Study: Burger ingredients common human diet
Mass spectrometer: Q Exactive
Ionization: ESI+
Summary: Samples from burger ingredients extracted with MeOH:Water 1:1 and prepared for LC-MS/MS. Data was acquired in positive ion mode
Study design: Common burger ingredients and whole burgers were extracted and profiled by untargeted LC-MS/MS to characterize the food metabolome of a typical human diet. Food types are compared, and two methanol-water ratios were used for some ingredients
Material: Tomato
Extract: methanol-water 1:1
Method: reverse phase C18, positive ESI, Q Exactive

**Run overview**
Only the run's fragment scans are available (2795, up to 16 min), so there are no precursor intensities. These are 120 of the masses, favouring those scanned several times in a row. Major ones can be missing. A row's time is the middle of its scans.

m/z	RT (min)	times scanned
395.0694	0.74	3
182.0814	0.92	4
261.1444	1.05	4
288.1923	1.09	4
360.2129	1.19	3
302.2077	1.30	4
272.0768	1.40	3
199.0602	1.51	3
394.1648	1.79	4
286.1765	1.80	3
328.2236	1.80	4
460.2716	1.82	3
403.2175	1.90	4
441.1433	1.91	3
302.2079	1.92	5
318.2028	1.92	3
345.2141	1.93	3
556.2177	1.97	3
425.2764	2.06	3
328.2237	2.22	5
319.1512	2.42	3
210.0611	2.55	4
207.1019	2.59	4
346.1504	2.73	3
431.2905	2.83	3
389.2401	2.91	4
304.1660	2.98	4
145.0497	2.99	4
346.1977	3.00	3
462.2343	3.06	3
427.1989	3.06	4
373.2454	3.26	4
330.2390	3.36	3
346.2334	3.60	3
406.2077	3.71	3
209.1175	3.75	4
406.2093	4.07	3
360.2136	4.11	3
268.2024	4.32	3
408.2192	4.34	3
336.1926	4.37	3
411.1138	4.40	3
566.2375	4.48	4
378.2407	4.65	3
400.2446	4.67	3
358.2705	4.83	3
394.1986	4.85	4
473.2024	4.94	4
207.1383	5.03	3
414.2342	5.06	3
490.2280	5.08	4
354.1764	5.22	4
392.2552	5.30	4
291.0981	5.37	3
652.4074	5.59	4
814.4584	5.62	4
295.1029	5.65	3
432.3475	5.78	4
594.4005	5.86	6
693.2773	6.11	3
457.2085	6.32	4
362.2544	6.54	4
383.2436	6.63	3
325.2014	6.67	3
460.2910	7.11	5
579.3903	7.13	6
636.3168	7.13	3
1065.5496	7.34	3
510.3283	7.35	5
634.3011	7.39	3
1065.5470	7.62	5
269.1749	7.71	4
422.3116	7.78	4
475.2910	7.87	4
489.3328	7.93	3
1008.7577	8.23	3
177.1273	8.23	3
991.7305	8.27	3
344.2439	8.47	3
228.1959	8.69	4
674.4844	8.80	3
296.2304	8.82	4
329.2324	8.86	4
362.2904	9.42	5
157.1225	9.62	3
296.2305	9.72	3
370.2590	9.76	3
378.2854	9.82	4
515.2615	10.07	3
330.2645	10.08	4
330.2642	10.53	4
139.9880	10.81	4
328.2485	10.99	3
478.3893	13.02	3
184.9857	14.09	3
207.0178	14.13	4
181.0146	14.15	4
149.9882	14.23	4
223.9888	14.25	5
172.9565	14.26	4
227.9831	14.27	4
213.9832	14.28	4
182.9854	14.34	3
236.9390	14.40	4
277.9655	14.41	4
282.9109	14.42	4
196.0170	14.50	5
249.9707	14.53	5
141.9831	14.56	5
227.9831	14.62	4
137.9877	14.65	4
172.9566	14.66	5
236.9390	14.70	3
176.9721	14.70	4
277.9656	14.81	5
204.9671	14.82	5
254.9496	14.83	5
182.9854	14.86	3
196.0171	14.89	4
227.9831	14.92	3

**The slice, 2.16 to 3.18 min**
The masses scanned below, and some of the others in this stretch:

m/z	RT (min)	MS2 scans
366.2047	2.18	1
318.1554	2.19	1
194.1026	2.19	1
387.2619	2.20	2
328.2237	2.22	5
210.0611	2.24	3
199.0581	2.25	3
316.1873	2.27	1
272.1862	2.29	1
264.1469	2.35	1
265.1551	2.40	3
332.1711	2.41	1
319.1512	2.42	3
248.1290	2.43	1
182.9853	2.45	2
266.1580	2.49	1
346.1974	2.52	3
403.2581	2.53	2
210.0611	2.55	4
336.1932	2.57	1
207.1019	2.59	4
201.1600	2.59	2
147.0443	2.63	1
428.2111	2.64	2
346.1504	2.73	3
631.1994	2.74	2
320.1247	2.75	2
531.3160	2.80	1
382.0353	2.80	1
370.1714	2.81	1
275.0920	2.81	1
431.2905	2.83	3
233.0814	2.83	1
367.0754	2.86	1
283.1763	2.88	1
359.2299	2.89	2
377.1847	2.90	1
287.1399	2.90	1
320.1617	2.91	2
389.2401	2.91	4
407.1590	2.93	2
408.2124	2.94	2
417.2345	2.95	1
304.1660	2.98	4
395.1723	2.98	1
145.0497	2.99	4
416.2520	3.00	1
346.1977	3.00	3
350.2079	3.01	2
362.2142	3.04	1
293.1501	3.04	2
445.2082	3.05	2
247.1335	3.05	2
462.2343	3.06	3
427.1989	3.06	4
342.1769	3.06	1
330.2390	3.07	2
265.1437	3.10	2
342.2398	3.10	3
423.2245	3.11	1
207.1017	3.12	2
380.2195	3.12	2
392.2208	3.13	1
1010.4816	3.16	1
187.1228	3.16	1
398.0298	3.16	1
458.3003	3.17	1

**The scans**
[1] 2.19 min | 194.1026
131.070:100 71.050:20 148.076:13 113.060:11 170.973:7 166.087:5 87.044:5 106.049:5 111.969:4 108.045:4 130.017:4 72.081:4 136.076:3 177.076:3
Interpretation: [M+NH4]+ of C7H12O5; a weak lead is 2-Isopropylmalic acid, CC(C)C(O)(CC(=O)O)C(=O)O or something close to it. Estimated probability 0.55.
Structure candidates for C7H12O5 [M+NH4]+, most likely first: 2-Isopropylmalic acid, CC(C)C(O)(CC(=O)O)C(=O)O (0.33); none of these (0.67)
Annotated peaks: 71.050: C4H7O+; 87.044: C4H7O2+; 113.060: C6H9O2+; 131.070: C6H11O3+ (loss of CH5NO2)

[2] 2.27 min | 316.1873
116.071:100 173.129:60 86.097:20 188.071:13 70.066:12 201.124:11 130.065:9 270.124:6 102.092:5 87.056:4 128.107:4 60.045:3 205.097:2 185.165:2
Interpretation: Likely formula C14H25N3O5 ([M+H]+, ion C14H26N3O5+). Estimated probability 0.98. Class: Carboxylic acids and derivatives.
Structure candidates for C14H25N3O5 [M+H]+, most likely first: Ser-Ile-Pro, CCC(C)C(NC(=O)C(N)CO)C(=O)N1CCCC1C(=O)O (0.22); Ser-Leu-Pro, CC(C)CC(NC(=O)C(N)CO)C(=O)N1CCCC1C(=O)O (0.17); none of these (0.61)
Annotated peaks: 70.066: C4H8N+; 86.097: C5H12N+; 102.092: C5H12NO+; 116.071: C5H10NO2+; 130.065: C9H8N+; 173.129: C8H17N2O2+; 188.071: C11H10NO2+; 201.124: C9H17N2O3+

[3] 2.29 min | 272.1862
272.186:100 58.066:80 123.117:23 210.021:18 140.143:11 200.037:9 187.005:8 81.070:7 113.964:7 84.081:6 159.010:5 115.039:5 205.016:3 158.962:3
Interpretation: Best ion formula, uncertain: C14H26NO4+. The call may need more than this one scan. Estimated probability 0.63.
Annotated peaks: 81.070: C6H9+; 115.039: C5H7O3+; 123.117: C9H15+; 272.186: C14H26NO4+ precursor

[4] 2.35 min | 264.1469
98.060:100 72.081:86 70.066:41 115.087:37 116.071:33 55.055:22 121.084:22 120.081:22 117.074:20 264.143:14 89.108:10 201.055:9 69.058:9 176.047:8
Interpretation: Low-mass fragments fit 120.081 C8H10N+, 116.071 C5H10NO2+, 115.087 C5H11N2O+, 98.060 C5H8NO+, 89.108 C4H13N2+, 72.081 C4H10N+, 70.066 C4H8N+, 55.055 C4H7+. Often a marker: 120.081 (phenylalanine immonium), 70.066 (proline immonium); isomers are possible. No formula scored well. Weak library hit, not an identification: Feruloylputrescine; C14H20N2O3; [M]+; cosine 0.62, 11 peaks.

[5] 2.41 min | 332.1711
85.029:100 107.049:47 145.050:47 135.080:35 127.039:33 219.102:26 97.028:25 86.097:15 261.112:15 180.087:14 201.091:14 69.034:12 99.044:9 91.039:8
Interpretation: [M+NH4]+ of C15H22O7; a weak lead is OCCCc1ccc(OC2OC(CO)C(O)C(O)C2O)cc1 or something close to it. Estimated probability 0.52.
Structure candidates for C15H22O7 [M+NH4]+, most likely first: OCCCc1ccc(OC2OC(CO)C(O)C(O)C2O)cc1 (0.12); OCC1OC(OCCCc2ccc(O)cc2)C(O)C(O)C1O (0.04); none of these (0.84)
Annotated peaks: 69.034: C4H5O+; 85.029: C4H5O2+; 91.039: C3H7O3+; 97.028: C5H5O2+; 99.044: C5H7O2+; 107.049: C7H7O+; 127.039: C6H7O3+; 135.080: C9H11O+; 145.050: C6H9O4+; 180.087: C6H14NO5+; 201.091: C13H13O2+; 219.102: C13H15O3+; 261.112: C15H17O4+

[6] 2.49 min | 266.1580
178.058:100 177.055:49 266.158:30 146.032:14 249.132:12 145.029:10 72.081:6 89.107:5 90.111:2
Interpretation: Mass differences fit NH3 to 249.132. Low-mass fragments fit 89.107 C4H13N2+, 72.081 C4H10N+. No formula scored well. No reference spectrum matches.

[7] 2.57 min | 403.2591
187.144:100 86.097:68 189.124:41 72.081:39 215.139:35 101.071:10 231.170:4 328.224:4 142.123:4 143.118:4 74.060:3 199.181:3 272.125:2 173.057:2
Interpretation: Ranked ion formulas (unconfirmed): C23H35N2O4+ 0.69. If right, neutral C23H34N2O4, [M+H]+. If C23H35N2O4+: assigned product ions: 231.170 C11H23N2O3+, 215.139 C10H19N2O3+, 189.124 C8H17N2O3+, 187.144 C9H19N2O2+, 101.071 C4H9N2O+, 86.097 C5H12N+, 72.081 C4H10N+. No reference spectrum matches.

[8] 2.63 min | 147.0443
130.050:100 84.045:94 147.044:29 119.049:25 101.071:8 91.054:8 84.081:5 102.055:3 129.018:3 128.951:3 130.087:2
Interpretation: Ion formula C9H7O2+; adduct and structure open. Much of the strong signal is not assigned to this ion.

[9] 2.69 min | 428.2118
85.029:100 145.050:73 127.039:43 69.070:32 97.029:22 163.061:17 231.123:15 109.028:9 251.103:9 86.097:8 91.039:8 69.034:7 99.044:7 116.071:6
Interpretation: Likely formula C17H30O11 ([M+NH4]+, ion C17H34NO11+). Estimated probability 0.97.
Structure candidates for C17H30O11 [M+NH4]+, most likely first: CC(C)=CCOC1OC(COC2OC(CO)C(O)C(O)C2O)C(O)C(O)C1O (0.35); Lentztrehalose B, CC(C)=CCOC1C(CO)OC(OC2OC(CO)C(O)C(O)C2O)C(O)C1O (0.03); none of these (0.62)
Annotated peaks: 69.034: C4H5O+; 69.070: C5H9+; 85.029: C4H5O2+; 91.039: C3H7O3+; 97.029: C5H5O2+; 99.044: C5H7O2+; 109.028: C6H5O2+; 127.039: C6H7O3+; 145.050: C6H9O4+; 163.061: C6H11O5+; 231.123: C11H19O5+

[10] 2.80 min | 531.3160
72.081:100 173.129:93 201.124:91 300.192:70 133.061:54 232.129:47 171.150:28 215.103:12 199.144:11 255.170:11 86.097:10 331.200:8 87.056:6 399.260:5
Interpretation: Low-mass fragments fit 173.129 C8H17N2O2+, 171.150 C9H19N2O+, 87.056 C3H7N2O+, 86.097 C5H12N+, 72.081 C4H10N+. No formula scored well. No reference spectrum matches.

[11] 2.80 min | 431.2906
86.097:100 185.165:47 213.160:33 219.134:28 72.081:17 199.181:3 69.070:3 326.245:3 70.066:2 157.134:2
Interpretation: Best ion formula, uncertain: C25H39N2O4+. Estimated probability 0.51.
Annotated peaks: 72.081: C4H10N+; 86.097: C5H12N+; 185.165: C10H21N2O+; 213.160: C11H21N2O2+; 219.134: C9H19N2O4+

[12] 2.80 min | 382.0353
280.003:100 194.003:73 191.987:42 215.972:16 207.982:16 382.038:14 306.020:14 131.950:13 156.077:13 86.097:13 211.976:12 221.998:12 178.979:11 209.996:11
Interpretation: Low-mass fragments fit 156.077 C6H10N3O2+, 86.097 C5H12N+. No formula scored well. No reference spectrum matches.

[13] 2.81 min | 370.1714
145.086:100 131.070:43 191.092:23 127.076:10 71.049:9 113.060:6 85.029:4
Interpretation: Likely formula C14H24O10 ([M+NH4]+, ion C14H28NO10+). Estimated probability 0.98. Class: Fatty Acyls.
Annotated peaks: 71.049: C4H7O+; 85.029: C4H5O2+; 113.060: C6H9O2+; 127.076: C7H11O2+; 131.070: C6H11O3+; 145.086: C7H13O3+; 191.092: C8H15O5+

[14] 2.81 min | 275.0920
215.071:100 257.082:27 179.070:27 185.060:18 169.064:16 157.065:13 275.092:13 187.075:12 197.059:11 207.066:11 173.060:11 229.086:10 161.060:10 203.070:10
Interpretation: Ion formula C15H15O5+; adduct and structure open. Estimated probability 0.98.
Annotated peaks: 157.065: C11H9O+; 161.060: C10H9O2+; 169.064: C12H9O+; 173.060: C11H9O2+; 179.070: C10H11O3+ (loss of C5H4O2); 185.060: C12H9O2+ (loss of C3H6O3); 187.075: C12H11O2+ (loss of C3H4O3); 203.070: C12H11O3+ (loss of C3H4O2); 207.066: C11H11O4+ (loss of C4H4O); 215.071: C13H11O3+ (loss of C2H4O2); 229.086: C14H13O3+ (loss of CH2O2); 257.082: C15H13O4+ (loss of H2O); 275.092: C15H15O5+ precursor

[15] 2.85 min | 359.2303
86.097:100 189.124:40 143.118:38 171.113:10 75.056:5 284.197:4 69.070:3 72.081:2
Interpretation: Likely formula C16H30N4O5 ([M+H]+, ion C16H31N4O5+). Estimated probability 0.97.
Annotated peaks: 75.056: C2H7N2O+; 86.097: C5H12N+; 143.118: C7H15N2O+; 171.113: C8H15N2O2+; 189.124: C8H17N2O3+

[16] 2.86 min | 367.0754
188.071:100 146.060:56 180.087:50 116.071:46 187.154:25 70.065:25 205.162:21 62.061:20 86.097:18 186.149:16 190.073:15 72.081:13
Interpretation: Ranked ion formulas (unconfirmed): C13H16N2NaO9+ 0.58. If right, neutral C13H16N2O9, [M+Na]+. If C13H16N2NaO9+: fragment formulas: 188.071 C11H10NO2+, 146.060 C9H8NO+, 116.071 C5H10NO2+, 86.097 C5H12N+, 72.081 C4H10N+, 70.065 C4H8N+, 62.061 C2H8NO+. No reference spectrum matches.

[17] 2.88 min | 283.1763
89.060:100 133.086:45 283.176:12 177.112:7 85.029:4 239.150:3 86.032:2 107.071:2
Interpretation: Putatively Hexaethylene glycol (C12H26O7, [M+H]+): C(COCCO)OCCOCCOCCOCCO.
Annotated peaks: 89.060: C4H9O2+; 133.086: C6H13O3+; 177.112: C8H17O4+; 239.150: C10H23O6+ (loss of C2H4O); 283.176: C12H27O7+ precursor

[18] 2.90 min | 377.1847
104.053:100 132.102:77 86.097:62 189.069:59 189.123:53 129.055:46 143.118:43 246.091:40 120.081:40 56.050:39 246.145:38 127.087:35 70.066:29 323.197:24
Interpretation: Likely formula C15H28N4O5S ([M+H]+, ion C15H29N4O5S+). Estimated probability 0.96.
Structure candidates for C15H28N4O5S [M+H]+, most likely first: CSCCC(N)C(=O)NCC(=O)NCC(=O)NC(CC(C)C)C(=O)O (in silico) (0.17); none of these (0.83)
Annotated peaks: 56.050: C3H6N+; 70.066: C4H8N+; 86.097: C5H12N+; 104.053: C4H10NS+; 120.081: C8H10N+; 127.087: C6H11N2O+; 129.055: C6H9O3+; 132.102: C6H14NO2+; 143.118: C7H15N2O+; 189.123: C8H17N2O3+; 246.091: C9H16N3O3S+; 246.145: C10H20N3O4+

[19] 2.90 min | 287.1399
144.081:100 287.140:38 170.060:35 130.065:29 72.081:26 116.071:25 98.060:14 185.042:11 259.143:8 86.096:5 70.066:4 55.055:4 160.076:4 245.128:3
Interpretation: Ion formula C16H19N2O3+; adduct and structure open. Estimated probability 0.99. Class: Carboxylic acids and derivatives.
Annotated peaks: 55.055: C4H7+; 70.066: C4H8N+; 72.081: C4H10N+; 86.096: C5H12N+; 98.060: C5H8NO+; 116.071: C5H10NO2+; 130.065: C9H8N+; 144.081: C10H10N+; 160.076: C10H10NO+; 170.060: C11H8NO+; 287.140: C16H19N2O3+ precursor

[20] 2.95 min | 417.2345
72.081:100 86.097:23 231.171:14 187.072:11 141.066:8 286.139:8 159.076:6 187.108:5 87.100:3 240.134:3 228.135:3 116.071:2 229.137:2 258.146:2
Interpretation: Likely formula C18H32N4O7 ([M+H]+, ion C18H33N4O7+). Estimated probability 0.94.
Annotated peaks: 72.081: C4H10N+; 86.097: C5H12N+; 141.066: C6H9N2O2+; 159.076: C6H11N2O3+; 187.072: C7H11N2O4+; 187.108: C8H15N2O3+; 231.171: C11H23N2O3+; 286.139: C12H20N3O5+

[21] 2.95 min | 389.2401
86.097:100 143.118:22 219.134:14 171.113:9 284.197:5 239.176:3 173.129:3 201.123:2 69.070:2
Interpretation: Likely formula C17H32N4O6 ([M+H]+, ion C17H33N4O6+). Estimated probability 0.98. Class: Polypeptides.
Annotated peaks: 86.097: C5H12N+; 143.118: C7H15N2O+; 171.113: C8H15N2O2+; 219.134: C9H19N2O4+; 284.197: C14H26N3O3+

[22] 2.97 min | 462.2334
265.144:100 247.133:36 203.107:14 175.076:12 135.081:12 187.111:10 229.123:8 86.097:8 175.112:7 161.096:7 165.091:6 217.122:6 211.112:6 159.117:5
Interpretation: Likely formula C21H32O10 ([M+NH4]+, ion C21H36NO10+). Estimated probability 0.98. Class: Prenol lipids.
Structure candidates for C21H32O10 [M+NH4]+, most likely first: dihydrophaseic acid 4-O-glucoside, CC(C=CC1(O)C2(C)COC1(C)CC(OC1OC(CO)C(O)C(O)C1O)C2)=CC(=O)O (0.20); CC1C2(OC3OC(CO)C(O)C(O)C3O)CC34CC(=O)OC3(CC(O)C4C)C1(C)CO2 (0.05); none of these (0.75)
Annotated peaks: 135.081: C9H11O+; 159.117: C12H15+; 161.096: C11H13O+; 165.091: C10H13O2+; 175.076: C11H11O2+; 175.112: C12H15O+; 187.111: C13H15O+; 203.107: C13H15O2+; 211.112: C15H15O+; 217.122: C14H17O2+; 229.123: C15H17O2+; 247.133: C15H19O3+; 265.144: C15H21O4+

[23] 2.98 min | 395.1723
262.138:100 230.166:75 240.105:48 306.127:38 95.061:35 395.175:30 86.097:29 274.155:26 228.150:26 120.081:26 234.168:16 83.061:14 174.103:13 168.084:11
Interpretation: Low-mass fragments fit 174.103 C10H12N3+, 120.081 C8H10N+, 95.061 C5H7N2+, 86.097 C5H12N+, 83.061 C4H7N2+. Often a marker: 120.081 (phenylalanine immonium), 86.097 (leucine or isoleucine immonium); isomers are possible. No formula scored well. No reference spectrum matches.

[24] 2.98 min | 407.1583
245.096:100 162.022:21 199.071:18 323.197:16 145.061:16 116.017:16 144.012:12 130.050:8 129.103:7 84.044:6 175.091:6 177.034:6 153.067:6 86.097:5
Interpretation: Best ion formula, uncertain: C15H27N4O7S+. Estimated probability 0.53.
Annotated peaks: 84.044: C4H6NO+; 86.097: C5H12N+; 116.017: C4H6NOS+; 129.103: C6H13N2O+; 130.050: C5H8NO3+; 144.012: C5H6NO2S+; 145.061: C5H9N2O3+; 153.067: C7H9N2O2+; 162.022: C5H8NO3S+; 175.091: C7H15N2OS+; 199.071: C8H11N2O4+; 245.096: C10H17N2O3S+

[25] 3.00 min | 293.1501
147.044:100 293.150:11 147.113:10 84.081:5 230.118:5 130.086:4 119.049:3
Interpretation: Likely formula C15H20N2O4 ([M+H]+, ion C15H21N2O4+). Estimated probability 1.00. Class: Cinnamic acids and derivatives.
Structure candidates for C15H20N2O4 [M+H]+, most likely first: NC(CCCCNC(=O)C=Cc1ccc(O)cc1)C(=O)O (in silico) (0.25); none of these (0.75)
Annotated peaks: 84.081: C5H10N+; 147.044: C9H7O2+; 147.113: C6H15N2O2+; 230.118: C14H16NO2+ (loss of CH5NO2); 293.150: C15H21N2O4+ precursor

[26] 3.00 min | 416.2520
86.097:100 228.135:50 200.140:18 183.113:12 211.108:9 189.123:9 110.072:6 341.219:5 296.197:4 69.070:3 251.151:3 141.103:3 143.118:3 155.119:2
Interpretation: Likely formula C18H33N5O6 ([M+H]+, ion C18H34N5O6+). Estimated probability 0.98. Class: Polypeptides.
Annotated peaks: 86.097: C5H12N+; 110.072: C5H8N3+; 183.113: C9H15N2O2+; 189.123: C8H17N2O3+; 200.140: C9H18N3O2+; 211.108: C10H15N2O3+; 228.135: C10H18N3O3+; 296.197: C15H26N3O3+; 341.219: C16H29N4O4+ (loss of C2H5NO2)

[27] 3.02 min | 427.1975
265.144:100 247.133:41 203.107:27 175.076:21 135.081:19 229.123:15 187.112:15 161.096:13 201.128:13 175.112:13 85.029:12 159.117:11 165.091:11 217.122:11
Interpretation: Appears at about the same time as scan 22, and together they fit one molecule, C21H32O10, as [M+NH4]+ there and [M+H-H2O]+ here. So this ion is probably C21H31O9+.
Annotated peaks: 85.029: C4H5O2+; 135.081: C9H11O+; 159.117: C12H15+; 161.096: C11H13O+; 165.091: C10H13O2+; 175.076: C11H11O2+; 175.112: C12H15O+; 187.112: C13H15O+; 201.128: C14H17O+; 203.107: C13H15O2+; 217.122: C14H17O2+; 229.123: C15H17O2+; 247.133: C15H19O3+; 265.144: C15H21O4+

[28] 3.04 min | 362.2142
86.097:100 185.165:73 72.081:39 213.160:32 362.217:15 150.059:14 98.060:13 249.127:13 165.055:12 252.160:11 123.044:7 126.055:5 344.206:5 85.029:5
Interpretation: Low-mass fragments fit 126.055 C6H8NO2+, 123.044 C7H7O2+, 98.060 C5H8NO+, 86.097 C5H12N+, 72.081 C4H10N+. Often a marker: 86.097 (leucine or isoleucine immonium); isomers are possible. No formula scored well. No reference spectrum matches.

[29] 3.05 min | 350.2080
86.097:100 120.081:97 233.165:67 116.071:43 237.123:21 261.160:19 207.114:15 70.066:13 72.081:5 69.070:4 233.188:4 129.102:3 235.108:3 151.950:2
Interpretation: [M+H]+ of C18H27N3O4; a weak lead is Phe-Ile-Ala, CCC(C)C(NC(=O)C(N)Cc1ccccc1)C(=O)NC(C)C(=O)O or something close to it. Estimated probability 0.51. Class: Polypeptides.
Structure candidates for C18H27N3O4 [M+H]+, most likely first: Phe-Ile-Ala, CCC(C)C(NC(=O)C(N)Cc1ccccc1)C(=O)NC(C)C(=O)O (0.06); Leu-Phe-Ala, CC(C)CC(N)C(=O)NC(Cc1ccccc1)C(=O)NC(C)C(=O)O (0.06); Ile-Phe-Ala, CCC(C)C(N)C(=O)NC(Cc1ccccc1)C(=O)NC(C)C(=O)O (0.04); Phe-Ala-Ile, CCC(C)C(NC(=O)C(C)NC(=O)C(N)Cc1ccccc1)C(=O)O (0.03); none of these (0.81)
Annotated peaks: 69.070: C5H9+; 70.066: C4H8N+; 72.081: C4H10N+; 86.097: C5H12N+; 116.071: C5H10NO2+; 120.081: C8H10N+; 207.114: C11H15N2O2+; 233.165: C14H21N2O+; 237.123: C12H17N2O3+; 261.160: C15H21N2O2+ (loss of C3H7NO2)

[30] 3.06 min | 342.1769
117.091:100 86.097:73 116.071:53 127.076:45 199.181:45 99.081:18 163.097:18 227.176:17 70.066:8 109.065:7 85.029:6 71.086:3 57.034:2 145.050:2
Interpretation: Low-mass fragments fit 163.097 C7H15O4+, 127.076 C7H11O2+, 117.091 C6H13O2+, 116.071 C5H10NO2+, 109.065 C7H9O+, 99.081 C6H11O+, 86.097 C5H12N+, 85.029 C4H5O2+, 70.066 C4H8N+. Often a marker: 86.097 (leucine or isoleucine immonium); isomers are possible. Ranked ion formulas (unconfirmed): C13H28NO9+ 0.22. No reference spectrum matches.

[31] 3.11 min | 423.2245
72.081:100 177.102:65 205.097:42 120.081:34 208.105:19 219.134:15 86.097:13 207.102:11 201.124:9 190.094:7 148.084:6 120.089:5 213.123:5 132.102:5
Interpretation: Likely formula C20H30N4O6 ([M+H]+, ion C20H31N4O6+). Estimated probability 0.96. Class: Polypeptides.
Structure candidates for C20H30N4O6 [M+H]+, most likely first: CC(C)C(NC(=O)C(Cc1ccccc1)NC(=O)CN)C(=O)NC(C(=O)O)C(C)O (in silico) (0.13); none of these (0.87)
Annotated peaks: 72.081: C4H10N+; 86.097: C5H12N+; 120.081: C8H10N+; 132.102: C6H14NO2+; 177.102: C10H13N2O+; 201.124: C9H17N2O3+; 205.097: C11H13N2O2+; 213.123: C10H17N2O3+; 219.134: C9H19N2O4+

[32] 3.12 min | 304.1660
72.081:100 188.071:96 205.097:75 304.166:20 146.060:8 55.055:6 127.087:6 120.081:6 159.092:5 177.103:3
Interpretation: C16H21N3O3, seen as [M+H]+. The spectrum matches Val-trp, CC(C)C(N)C(=O)NC(Cc1c[nH]c2ccccc12)C(=O)O (MSI level 2).
Annotated peaks: 55.055: C4H7+; 72.081: C4H10N+ valine immonium; 120.081: C8H10N+; 127.087: C6H11N2O+; 146.060: C9H8NO+; 159.092: C10H11N2+ tryptophan immonium; 188.071: C11H10NO2+; 205.097: C11H13N2O2+ (loss of C5H9NO); 304.166: C16H22N3O3+ precursor

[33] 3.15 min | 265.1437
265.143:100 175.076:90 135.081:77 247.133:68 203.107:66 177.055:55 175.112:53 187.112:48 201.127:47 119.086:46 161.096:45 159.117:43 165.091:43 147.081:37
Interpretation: The ion is best explained as C15H21O4+.
Annotated peaks: 119.086: C9H11+; 135.081: C9H11O+; 147.081: C10H11O+; 159.117: C12H15+; 161.096: C11H13O+; 165.091: C10H13O2+; 175.076: C11H11O2+ (loss of C4H10O2); 175.112: C12H15O+ (loss of C3H6O3); 177.055: C10H9O3+ (loss of C5H12O); 187.112: C13H15O+ (loss of C2H6O3); 201.127: C14H17O+ (loss of CH2O2 + H2O); 203.107: C13H15O2+ (loss of C2H6O2); 247.133: C15H19O3+ (loss of H2O); 265.143: C15H21O4+ precursor

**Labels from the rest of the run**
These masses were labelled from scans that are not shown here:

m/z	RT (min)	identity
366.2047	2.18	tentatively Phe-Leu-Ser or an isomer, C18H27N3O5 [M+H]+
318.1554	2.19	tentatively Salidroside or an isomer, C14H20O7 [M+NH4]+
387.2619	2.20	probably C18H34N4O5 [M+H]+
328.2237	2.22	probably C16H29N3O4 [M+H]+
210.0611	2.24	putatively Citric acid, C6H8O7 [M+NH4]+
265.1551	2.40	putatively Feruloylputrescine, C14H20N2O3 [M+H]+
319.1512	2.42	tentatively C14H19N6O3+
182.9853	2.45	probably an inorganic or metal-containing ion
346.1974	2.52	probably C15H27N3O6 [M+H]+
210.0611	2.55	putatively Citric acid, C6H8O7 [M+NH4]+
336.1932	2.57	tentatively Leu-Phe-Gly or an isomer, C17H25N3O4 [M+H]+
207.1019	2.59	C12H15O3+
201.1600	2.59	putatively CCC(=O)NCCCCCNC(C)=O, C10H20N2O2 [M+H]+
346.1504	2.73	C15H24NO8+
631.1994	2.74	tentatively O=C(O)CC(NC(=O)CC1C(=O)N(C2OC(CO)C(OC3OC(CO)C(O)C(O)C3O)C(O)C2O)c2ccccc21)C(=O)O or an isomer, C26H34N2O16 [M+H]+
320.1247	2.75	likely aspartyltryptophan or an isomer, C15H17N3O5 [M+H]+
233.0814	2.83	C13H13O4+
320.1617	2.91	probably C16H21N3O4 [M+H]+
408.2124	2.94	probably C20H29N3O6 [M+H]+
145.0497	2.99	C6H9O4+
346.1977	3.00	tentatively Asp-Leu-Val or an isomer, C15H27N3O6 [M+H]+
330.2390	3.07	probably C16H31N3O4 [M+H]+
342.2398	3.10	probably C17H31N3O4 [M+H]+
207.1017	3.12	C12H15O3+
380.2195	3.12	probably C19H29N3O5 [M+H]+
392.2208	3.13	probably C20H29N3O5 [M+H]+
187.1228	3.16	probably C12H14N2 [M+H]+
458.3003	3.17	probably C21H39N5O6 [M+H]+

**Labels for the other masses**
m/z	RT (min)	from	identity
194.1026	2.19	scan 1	tentatively 2-Isopropylmalic acid or an isomer, C7H12O5 [M+NH4]+
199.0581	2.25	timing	probably [M+Na]+ of the molecule that gives 194.1026 (tentatively 2-Isopropylmalic acid or an isomer)
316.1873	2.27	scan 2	probably C14H25N3O5 [M+H]+
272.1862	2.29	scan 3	tentatively C14H26NO4+
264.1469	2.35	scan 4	no label
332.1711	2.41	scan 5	tentatively OCCCc1ccc(OC2OC(CO)C(O)C(O)C2O)cc1 or an isomer, C15H22O7 [M+NH4]+
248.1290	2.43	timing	probably [M+H-NH3]+ of the molecule that gives 265.1551 (putatively Feruloylputrescine)
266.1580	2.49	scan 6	no label
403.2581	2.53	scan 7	no label
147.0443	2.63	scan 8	probably C9H7O2+ (the spectrum may be mixed)
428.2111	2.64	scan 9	probably C17H30O11 [M+NH4]+
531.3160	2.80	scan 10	no label
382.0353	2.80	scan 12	no label
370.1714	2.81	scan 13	probably C14H24O10 [M+NH4]+
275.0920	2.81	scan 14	C15H15O5+
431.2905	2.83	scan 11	tentatively C25H39N2O4+
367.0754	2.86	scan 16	no label
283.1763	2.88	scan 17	putatively Hexaethylene glycol, C12H26O7 [M+H]+, usually a lab contaminant
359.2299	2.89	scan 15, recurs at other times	probably C16H30N4O5 [M+H]+ (perhaps background, or a peak's tail)
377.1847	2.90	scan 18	probably C15H28N4O5S [M+H]+
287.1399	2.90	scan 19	C16H19N2O3+
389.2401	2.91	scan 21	probably C17H32N4O6 [M+H]+
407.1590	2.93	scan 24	tentatively C15H27N4O7S+
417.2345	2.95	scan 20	probably C18H32N4O7 [M+H]+
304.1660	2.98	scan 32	putatively Val-trp, C16H21N3O3 [M+H]+
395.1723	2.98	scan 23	no label
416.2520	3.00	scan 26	probably C18H33N5O6 [M+H]+
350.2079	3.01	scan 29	tentatively Phe-Ile-Ala or an isomer, C18H27N3O4 [M+H]+
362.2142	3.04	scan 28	no label
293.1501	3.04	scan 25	probably C15H20N2O4 [M+H]+
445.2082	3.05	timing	probably [M+Na]+ of the molecule that gives 423.2245 (C20H30N4O6)
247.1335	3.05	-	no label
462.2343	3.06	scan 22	probably C21H32O10 [M+NH4]+
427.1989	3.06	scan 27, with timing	probably [M+H-H2O]+ of the molecule that gives 462.2343 (C21H32O10)
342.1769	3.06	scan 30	no label
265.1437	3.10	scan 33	C15H21O4+
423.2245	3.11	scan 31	probably C20H30N4O6 [M+H]+
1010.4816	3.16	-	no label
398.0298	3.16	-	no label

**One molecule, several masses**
- At 2.19 min, 2 masses probably come from one molecule, tentatively 2-Isopropylmalic acid or an isomer (C7H12O5): 194.1026 [M+NH4]+ and 199.0581 [M+Na]+.
- At 2.40 min, 2 masses probably come from one molecule, putatively Feruloylputrescine (C14H20N2O3): 265.1551 [M+H]+ and 248.1290 [M+H-NH3]+.
- At 3.06 min, 2 masses probably come from one molecule, C21H32O10: 462.2343 [M+NH4]+ and 427.1989 [M+H-H2O]+.
- At 3.11 min, 2 masses probably come from one molecule, C20H30N4O6: 423.2245 [M+H]+ and 445.2082 [M+Na]+.